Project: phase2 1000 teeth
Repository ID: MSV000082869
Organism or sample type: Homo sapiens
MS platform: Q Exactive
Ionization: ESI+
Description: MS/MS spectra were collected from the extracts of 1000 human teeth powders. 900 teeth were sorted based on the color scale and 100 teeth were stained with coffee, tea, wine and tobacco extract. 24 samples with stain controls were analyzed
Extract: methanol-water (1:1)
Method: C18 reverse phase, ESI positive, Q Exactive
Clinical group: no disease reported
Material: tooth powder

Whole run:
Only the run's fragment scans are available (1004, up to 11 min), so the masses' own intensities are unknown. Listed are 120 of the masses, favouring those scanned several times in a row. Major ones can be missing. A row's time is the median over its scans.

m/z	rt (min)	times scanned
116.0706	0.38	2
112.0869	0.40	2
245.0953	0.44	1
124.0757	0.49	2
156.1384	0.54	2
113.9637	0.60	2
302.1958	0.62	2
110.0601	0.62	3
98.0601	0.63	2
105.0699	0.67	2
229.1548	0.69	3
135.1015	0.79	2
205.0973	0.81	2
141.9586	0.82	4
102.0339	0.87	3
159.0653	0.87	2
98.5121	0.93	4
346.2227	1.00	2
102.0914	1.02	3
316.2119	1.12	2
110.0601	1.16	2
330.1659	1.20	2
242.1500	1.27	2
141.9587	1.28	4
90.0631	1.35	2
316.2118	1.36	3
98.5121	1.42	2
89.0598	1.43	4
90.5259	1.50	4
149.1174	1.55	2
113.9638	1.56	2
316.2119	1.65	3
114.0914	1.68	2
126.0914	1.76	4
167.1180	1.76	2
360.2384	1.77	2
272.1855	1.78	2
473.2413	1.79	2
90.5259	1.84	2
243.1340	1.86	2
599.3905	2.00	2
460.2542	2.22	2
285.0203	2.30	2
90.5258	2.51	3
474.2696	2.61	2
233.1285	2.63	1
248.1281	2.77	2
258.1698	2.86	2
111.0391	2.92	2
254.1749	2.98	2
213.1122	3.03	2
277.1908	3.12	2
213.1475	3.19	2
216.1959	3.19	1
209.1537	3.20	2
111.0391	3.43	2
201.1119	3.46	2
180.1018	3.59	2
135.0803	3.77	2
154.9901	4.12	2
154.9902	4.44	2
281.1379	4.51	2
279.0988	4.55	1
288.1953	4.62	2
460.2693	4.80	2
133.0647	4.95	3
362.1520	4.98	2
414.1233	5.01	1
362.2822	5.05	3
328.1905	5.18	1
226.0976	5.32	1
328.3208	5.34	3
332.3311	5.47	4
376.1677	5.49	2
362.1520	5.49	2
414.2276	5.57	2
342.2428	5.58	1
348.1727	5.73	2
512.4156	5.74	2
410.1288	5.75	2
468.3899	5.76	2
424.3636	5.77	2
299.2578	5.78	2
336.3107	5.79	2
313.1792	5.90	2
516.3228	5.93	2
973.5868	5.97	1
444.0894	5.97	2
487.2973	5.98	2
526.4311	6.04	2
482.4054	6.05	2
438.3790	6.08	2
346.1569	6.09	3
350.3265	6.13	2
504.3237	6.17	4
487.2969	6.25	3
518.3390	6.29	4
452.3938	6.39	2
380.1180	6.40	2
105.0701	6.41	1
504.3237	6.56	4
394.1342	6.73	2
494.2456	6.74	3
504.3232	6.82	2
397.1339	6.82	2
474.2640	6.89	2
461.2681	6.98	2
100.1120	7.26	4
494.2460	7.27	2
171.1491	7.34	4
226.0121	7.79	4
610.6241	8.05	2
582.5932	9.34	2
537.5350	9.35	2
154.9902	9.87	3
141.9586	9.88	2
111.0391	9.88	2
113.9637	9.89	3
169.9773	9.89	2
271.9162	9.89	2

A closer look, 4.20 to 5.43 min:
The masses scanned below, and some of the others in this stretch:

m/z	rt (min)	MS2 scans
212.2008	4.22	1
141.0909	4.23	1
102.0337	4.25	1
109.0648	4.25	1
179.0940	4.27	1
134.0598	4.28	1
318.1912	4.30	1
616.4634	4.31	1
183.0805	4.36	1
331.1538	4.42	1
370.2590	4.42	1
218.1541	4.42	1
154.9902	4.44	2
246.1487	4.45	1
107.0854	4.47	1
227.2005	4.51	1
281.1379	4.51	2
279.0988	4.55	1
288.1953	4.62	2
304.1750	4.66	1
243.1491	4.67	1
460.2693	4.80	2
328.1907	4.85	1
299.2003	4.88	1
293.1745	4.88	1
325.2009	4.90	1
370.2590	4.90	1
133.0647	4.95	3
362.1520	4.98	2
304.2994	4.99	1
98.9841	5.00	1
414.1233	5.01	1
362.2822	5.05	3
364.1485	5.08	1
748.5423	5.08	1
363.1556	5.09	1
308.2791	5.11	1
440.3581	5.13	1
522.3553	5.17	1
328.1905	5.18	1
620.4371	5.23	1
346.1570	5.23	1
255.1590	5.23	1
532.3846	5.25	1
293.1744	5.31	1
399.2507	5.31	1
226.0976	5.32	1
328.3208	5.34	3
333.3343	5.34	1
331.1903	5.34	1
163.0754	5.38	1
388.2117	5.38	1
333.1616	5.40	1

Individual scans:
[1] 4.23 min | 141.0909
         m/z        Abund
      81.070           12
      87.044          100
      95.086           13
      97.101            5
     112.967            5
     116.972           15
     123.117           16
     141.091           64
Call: The ion is C8H13O2+. Confidence 0.99.
Peak formulas, by exact mass: 81.070 C6H9+ loss of C2H4O2; 87.044 C4H7O2+ loss of C4H6; 95.086 C7H11+ loss of CH2O2; 97.101 C7H13+ loss of CO2; 141.091 C8H13O2+ (precursor)

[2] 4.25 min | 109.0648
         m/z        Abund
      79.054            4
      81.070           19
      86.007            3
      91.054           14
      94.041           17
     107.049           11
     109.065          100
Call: The ion is C7H9O+. Confidence 1.00.
Peak formulas, by exact mass: 79.054 C6H7+ loss of CH2O; 81.070 C6H9+ loss of CO; 91.054 C7H7+ loss of H2O; 94.041 C6H6O+•; 109.065 C7H9O+ (precursor)

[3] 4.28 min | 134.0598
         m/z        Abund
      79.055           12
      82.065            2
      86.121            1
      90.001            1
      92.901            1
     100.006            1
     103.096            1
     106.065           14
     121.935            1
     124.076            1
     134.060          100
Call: The ion is C8H8NO+. Confidence 0.99.
Peak formulas, by exact mass: 79.055 C6H7+ loss of C2HNO; 106.065 C7H8N+ loss of CO; 134.060 C8H8NO+ (precursor)

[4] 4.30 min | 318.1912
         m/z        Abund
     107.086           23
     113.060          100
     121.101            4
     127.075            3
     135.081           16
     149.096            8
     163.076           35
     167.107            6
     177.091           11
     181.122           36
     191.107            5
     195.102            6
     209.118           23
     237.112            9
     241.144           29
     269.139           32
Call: Ion C15H28NO6+, likely [M+NH4]+ of C15H24O6; structure open. Confidence 0.97.
Peak formulas, by exact mass: 107.086 C8H11+; 113.060 C6H9O2+; 135.081 C9H11O+; 149.096 C10H13O+; 163.076 C10H11O2+; 167.107 C10H15O2+ loss of C5H13NO4; 181.122 C11H17O2+ loss of C4H11NO4; 191.107 C12H15O2+; 209.118 C12H17O3+; 237.112 C13H17O4+; 241.144 C13H21O4+ loss of C2H7NO2; 269.139 C14H21O5+

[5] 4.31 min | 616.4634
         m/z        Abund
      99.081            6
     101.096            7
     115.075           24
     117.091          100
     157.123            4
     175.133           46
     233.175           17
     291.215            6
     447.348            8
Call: PPG (10), CC(O)COC(C)COC(C)COC(C)COC(C)COC(C)COC(C)COC(C)COC(C)COC(C)CO or a close isomer (C30H62O11, [M+NH4]+). Confidence 0.95.
Peak formulas, by exact mass: 99.081 C6H11O+; 101.096 C6H13O+; 115.075 C6H11O2+; 117.091 C6H13O2+; 157.123 C9H17O2+; 175.133 C9H19O3+; 233.175 C12H25O4+
Possible structures for C30H62O11 [M+NH4]+ (probability): PPG (10), CC(O)COC(C)COC(C)COC(C)COC(C)COC(C)COC(C)COC(C)COC(C)COC(C)CO 0.48; CC(O)COC(C)COC(C)COC(C)COC(C)COCC(C)OCC(C)OCC(C)OCC(C)OCC(C)O 0.10; none of these 0.42

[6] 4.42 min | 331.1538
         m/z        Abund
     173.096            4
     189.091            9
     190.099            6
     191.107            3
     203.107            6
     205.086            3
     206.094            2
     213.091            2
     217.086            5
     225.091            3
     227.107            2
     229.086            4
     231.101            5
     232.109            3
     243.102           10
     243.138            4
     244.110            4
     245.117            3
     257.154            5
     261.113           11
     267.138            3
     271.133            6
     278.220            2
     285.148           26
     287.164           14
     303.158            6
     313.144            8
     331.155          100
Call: The ion is C19H23O5+. Confidence 1.00.
Peak formulas, by exact mass: 173.096 C12H13O+ loss of C7H10O4; 189.091 C12H13O2+ loss of C7H10O3; 190.099 C12H14O2+•; 191.107 C12H15O2+ loss of C7H8O3; 203.107 C13H15O2+ loss of C6H8O3; 205.086 C12H13O3+ loss of C7H10O2; 213.091 C14H13O2+ loss of C5H10O3; 217.086 C13H13O3+ loss of C6H10O2; 225.091 C15H13O2+ loss of C4H10O3; 227.107 C15H15O2+ loss of C4H8O3; 229.086 C14H13O3+ loss of C5H10O2; 231.101 C14H15O3+ loss of C5H8O2; 232.109 C14H16O3+•; 243.102 C15H15O3+ loss of C4H8O2; 243.138 C16H19O2+ loss of C3H4O3; 244.110 C15H16O3+•; 245.117 C15H17O3+ loss of C4H6O2; 257.154 C17H21O2+ loss of C2H2O3; 261.113 C15H17O4+ loss of C4H6O; 267.138 C18H19O2+ loss of CH2O2 + H2O; 271.133 C17H19O3+ loss of C2H4O2; 285.148 C18H21O3+ loss of CH2O2; 287.164 C18H23O3+ loss of CO2; 303.158 C18H23O4+ loss of CO; 313.144 C19H21O4+ loss of H2O; 331.155 C19H23O5+ (precursor)

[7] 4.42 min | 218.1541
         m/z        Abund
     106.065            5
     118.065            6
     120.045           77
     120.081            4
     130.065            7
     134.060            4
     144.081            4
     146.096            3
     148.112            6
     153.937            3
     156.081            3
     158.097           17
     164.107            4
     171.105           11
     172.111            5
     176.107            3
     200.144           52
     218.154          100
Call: Ion C14H20NO+, likely [M+H]+ of C14H19NO; structure open. Confidence 0.75.
Peak formulas, by exact mass: 106.065 C7H8N+ loss of C7H12O; 118.065 C8H8N+ loss of C6H12O; 120.045 C7H6NO+ loss of C7H14; 120.081 C8H10N+ loss of C6H10O; 130.065 C9H8N+ loss of C5H12O; 134.060 C8H8NO+ loss of C6H12; 144.081 C10H10N+ loss of C4H10O; 148.112 C10H14N+ loss of C4H6O; 158.097 C11H12N+ loss of C3H8O; 164.107 C10H14NO+ loss of C4H6; 171.105 C12H13N+•; 172.111 C12H14N+ loss of C2H6O; 176.107 C11H14NO+ loss of C3H6; 200.144 C14H18N+ loss of H2O; 218.154 C14H20NO+ (precursor)

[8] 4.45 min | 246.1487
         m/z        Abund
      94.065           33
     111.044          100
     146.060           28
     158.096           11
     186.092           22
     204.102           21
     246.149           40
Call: Ion C15H20NO2+, likely [M+H]+ of C15H19NO2; structure open. Confidence 0.82.
Peak formulas, by exact mass: 94.065 C6H8N+ loss of C9H12O2; 111.044 C6H7O2+ loss of C9H13N; 146.060 C9H8NO+ loss of C6H12O; 158.096 C11H12N+ loss of C4H8O2; 186.092 C12H12NO+ loss of C3H8O; 204.102 C12H14NO2+ loss of C3H6; 246.149 C15H20NO2+ (precursor)

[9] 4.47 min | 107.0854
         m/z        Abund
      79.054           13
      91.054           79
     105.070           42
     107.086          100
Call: The ion is C8H11+. Confidence 1.00.
Peak formulas, by exact mass: 79.054 C6H7+ loss of C2H4; 91.054 C7H7+ loss of CH4; 107.086 C8H11+ (precursor)

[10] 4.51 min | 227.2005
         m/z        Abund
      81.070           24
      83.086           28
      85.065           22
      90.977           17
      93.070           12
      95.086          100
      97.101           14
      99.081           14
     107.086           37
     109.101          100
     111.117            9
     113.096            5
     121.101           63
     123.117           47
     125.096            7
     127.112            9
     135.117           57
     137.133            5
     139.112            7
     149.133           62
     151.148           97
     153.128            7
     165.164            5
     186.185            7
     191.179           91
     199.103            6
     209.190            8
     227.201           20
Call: The ion is C14H27O2+. Confidence 1.00.
Peak formulas, by exact mass: 81.070 C6H9+ loss of C8H18O2; 83.086 C6H11+ loss of C8H16O2; 85.065 C5H9O+ loss of C9H18O; 93.070 C7H9+; 95.086 C7H11+ loss of C7H16O2; 97.101 C7H13+ loss of C7H14O2; 99.081 C6H11O+ loss of C8H16O; 107.086 C8H11+; 109.101 C8H13+ loss of C6H14O2; 111.117 C8H15+ loss of C6H12O2; 113.096 C7H13O+ loss of C7H14O; 121.101 C9H13+; 123.117 C9H15+ loss of C5H12O2; 125.096 C8H13O+ loss of C6H14O; 127.112 C8H15O+ loss of C6H12O; 137.133 C10H17+ loss of C4H10O2; 139.112 C9H15O+ loss of C5H12O; 149.133 C11H17+; 151.148 C11H19+ loss of C3H8O2; 153.128 C10H17O+ loss of C4H10O; 165.164 C12H21+ loss of C2H6O2; 191.179 C14H23+ loss of 2 H2O; 209.190 C14H25O+ loss of H2O; 227.201 C14H27O2+ (precursor)

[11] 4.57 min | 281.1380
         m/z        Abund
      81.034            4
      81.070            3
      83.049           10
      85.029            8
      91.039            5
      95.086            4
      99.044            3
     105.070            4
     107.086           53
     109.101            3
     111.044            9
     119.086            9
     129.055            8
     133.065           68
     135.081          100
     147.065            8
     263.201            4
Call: The ion is C15H21O5+. Confidence 0.99.
Peak formulas, by exact mass: 81.034 C5H5O+; 83.049 C5H7O+ loss of C10H14O4; 85.029 C4H5O2+ loss of C11H16O3; 91.039 C3H7O3+ loss of C12H14O2; 95.086 C7H11+ loss of C8H10O5; 107.086 C8H11+ loss of C7H10O5; 111.044 C6H7O2+ loss of C9H14O3; 119.086 C9H11+ loss of C6H10O5; 129.055 C6H9O3+ loss of C9H12O2; 133.065 C9H9O+ loss of C6H12O4; 135.081 C9H11O+ loss of C6H10O4; 147.065 C6H11O4+ loss of C9H10O

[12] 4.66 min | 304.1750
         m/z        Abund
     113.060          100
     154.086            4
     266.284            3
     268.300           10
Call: The ion is C14H26NO6+. Confidence 0.94. Class: Carboxylic acids and derivatives.
Peak formulas, by exact mass: 113.060 C6H9O2+ loss of C8H17NO4

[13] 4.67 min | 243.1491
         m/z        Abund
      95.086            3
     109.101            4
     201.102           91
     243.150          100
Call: Best ion formula, uncertain: C15H19N2O+. Confidence 0.88.
Peak formulas, by exact mass: 109.101 C8H13+ loss of C7H6N2O; 201.102 C12H13N2O+ loss of C3H6; 243.150 C15H19N2O+ (precursor)

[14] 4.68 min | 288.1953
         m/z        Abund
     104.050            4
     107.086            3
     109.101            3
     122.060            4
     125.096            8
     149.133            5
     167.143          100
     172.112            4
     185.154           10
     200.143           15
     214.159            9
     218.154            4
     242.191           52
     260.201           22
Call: The ion is C18H26NO2+. Confidence 0.99.
Peak formulas, by exact mass: 104.050 C7H6N+ loss of C11H20O2; 125.096 C8H13O+ loss of C10H13NO; 149.133 C11H17+ loss of C7H9NO2; 167.143 C11H19O+ loss of C7H7NO; 172.112 C12H14N+ loss of C6H12O2; 185.154 C11H21O2+ loss of C7H5N; 200.143 C14H18N+ loss of C4H8O2; 214.159 C15H20N+ loss of C3H6O2; 218.154 C14H20NO+ loss of C4H6O; 242.191 C17H24N+ loss of CH2O2; 260.201 C17H26NO+ loss of CO

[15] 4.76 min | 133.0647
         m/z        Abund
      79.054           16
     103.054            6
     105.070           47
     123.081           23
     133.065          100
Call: The ion is C9H9O+. Confidence 1.00.
Peak formulas, by exact mass: 79.054 C6H7+ loss of C3H2O; 103.054 C8H7+ loss of CH2O; 105.070 C8H9+ loss of CO; 133.065 C9H9O+ (precursor)

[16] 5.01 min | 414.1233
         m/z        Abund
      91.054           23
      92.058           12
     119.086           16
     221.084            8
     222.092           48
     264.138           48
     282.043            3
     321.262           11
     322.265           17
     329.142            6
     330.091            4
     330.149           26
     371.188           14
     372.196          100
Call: Small ions: 119.086 C9H11+, 91.054 C7H7+. Commonly read as 91.054 (benzyl or tropylium), though other structures fit.

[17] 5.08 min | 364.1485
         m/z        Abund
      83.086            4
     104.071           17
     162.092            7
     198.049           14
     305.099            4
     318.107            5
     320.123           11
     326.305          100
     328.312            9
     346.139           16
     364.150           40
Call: Precursor loses H2O to 346.139. Small ions: 104.071 C4H10NO2+.

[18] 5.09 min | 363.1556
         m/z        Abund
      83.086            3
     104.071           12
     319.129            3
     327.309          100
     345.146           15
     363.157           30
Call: Best ion formula, uncertain: C20H25ClNO3+. What was isolated is the M+1 isotope of that ion.

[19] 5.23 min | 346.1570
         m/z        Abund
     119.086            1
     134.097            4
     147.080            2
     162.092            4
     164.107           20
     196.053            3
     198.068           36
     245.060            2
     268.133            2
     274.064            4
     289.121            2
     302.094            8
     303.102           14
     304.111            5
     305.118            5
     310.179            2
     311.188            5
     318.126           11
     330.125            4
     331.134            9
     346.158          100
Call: Ion C20H25ClNO2+, likely [M+H]+ of C20H24ClNO2; structure open. Confidence 0.81.
Peak formulas, by exact mass: 119.086 C9H11+; 134.097 C9H12N+; 147.080 C10H11O+ loss of C10H14ClNO; 162.092 C10H12NO+ loss of C10H13ClO; 164.107 C10H14NO+ loss of C10H11ClO; 196.053 C10H11ClNO+ loss of C10H14O; 198.068 C10H13ClNO+ loss of C10H12O; 268.133 C17H18NO2+ loss of C3H7Cl; 274.064 C15H13ClNO2+ loss of C5H12; 302.094 C17H17ClNO2+ loss of C3H8; 303.102 C17H18ClNO2+•; 304.111 C17H19ClNO2+ loss of C3H6; 305.118 C17H20ClNO2+•; 311.188 C20H25NO2+•; 318.126 C18H21ClNO2+ loss of C2H4; 330.125 C19H21ClNO2+ loss of CH4; 331.134 C19H22ClNO2+•; 346.158 C20H25ClNO2+ (precursor)
Possible structures for C20H24ClNO2 [M+H]+ (probability): CC1=CC(=O)C(C(C)C)=CC1=Nc1cc(C(C)C)c(O)c(Cl)c1C (in silico) 0.11; none of these 0.89

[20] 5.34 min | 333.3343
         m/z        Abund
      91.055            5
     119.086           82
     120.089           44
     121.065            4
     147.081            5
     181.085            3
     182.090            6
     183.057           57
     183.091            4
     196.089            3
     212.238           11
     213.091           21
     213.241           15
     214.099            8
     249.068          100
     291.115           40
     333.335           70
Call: The ion is C23H42N+. What was isolated is the M+1 isotope of that ion.

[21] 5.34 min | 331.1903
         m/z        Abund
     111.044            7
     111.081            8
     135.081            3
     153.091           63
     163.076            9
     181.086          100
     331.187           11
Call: The ion is C20H27O4+. Confidence 0.99.
Peak formulas, by exact mass: 111.044 C6H7O2+; 111.081 C7H11O+; 153.091 C9H13O2+ loss of C11H14O2; 163.076 C10H11O2+ loss of C10H16O2; 181.086 C10H13O3+ loss of C10H14O; 331.187 C20H27O4+ (precursor)

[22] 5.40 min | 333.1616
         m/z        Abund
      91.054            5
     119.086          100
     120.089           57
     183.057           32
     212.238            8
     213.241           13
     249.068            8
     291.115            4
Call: Small ions: 119.086 C9H11+, 91.054 C7H7+.

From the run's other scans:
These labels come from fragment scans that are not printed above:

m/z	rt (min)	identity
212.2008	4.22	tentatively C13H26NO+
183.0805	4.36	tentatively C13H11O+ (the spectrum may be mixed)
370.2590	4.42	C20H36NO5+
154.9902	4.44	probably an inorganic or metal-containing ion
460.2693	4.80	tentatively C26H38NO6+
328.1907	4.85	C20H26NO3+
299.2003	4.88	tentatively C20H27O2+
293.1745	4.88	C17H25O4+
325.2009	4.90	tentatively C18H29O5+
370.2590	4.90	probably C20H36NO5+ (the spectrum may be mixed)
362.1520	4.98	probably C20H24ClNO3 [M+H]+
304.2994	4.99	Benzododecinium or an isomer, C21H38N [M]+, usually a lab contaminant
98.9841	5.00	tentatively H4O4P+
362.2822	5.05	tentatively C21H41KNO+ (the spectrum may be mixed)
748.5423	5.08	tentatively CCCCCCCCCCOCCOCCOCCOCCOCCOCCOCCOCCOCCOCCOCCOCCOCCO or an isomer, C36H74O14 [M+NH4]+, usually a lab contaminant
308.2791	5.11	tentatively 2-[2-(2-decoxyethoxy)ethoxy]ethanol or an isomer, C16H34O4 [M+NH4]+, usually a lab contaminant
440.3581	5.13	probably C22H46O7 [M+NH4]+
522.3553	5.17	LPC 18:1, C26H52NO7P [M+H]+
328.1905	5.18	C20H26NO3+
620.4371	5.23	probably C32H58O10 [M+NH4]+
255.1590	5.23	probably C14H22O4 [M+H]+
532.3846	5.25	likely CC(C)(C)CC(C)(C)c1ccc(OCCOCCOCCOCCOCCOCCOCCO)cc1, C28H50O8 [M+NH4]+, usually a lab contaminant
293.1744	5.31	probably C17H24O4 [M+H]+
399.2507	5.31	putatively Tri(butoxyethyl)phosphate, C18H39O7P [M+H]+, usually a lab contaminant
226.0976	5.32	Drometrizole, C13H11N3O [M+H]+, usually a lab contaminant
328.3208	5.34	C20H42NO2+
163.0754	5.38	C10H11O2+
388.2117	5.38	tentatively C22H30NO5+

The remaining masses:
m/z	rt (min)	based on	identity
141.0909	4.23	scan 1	C8H13O2+
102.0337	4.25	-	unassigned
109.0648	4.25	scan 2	C7H9O+
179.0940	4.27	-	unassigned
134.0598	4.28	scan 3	C8H8NO+
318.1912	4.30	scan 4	probably C15H24O6 [M+NH4]+
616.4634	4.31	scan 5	PPG (10) or an isomer, C30H62O11 [M+NH4]+, usually a lab contaminant
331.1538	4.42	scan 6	C19H23O5+
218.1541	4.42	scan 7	probably C14H19NO [M+H]+
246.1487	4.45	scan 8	probably C15H19NO2 [M+H]+
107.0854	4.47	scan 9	C8H11+
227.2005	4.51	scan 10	C14H27O2+
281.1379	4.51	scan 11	C15H21O5+
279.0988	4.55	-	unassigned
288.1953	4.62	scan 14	C18H26NO2+
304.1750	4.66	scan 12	C14H26NO6+
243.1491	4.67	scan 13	tentatively C15H19N2O+
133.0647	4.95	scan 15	C9H9O+
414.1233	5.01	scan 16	unassigned
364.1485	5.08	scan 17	unassigned
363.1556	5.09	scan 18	perhaps an isotope peak of C20H25ClNO3+
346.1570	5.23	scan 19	probably C20H24ClNO2 [M+H]+
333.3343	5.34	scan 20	perhaps an isotope peak of C23H42N+
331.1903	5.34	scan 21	C20H27O4+
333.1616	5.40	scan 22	unassigned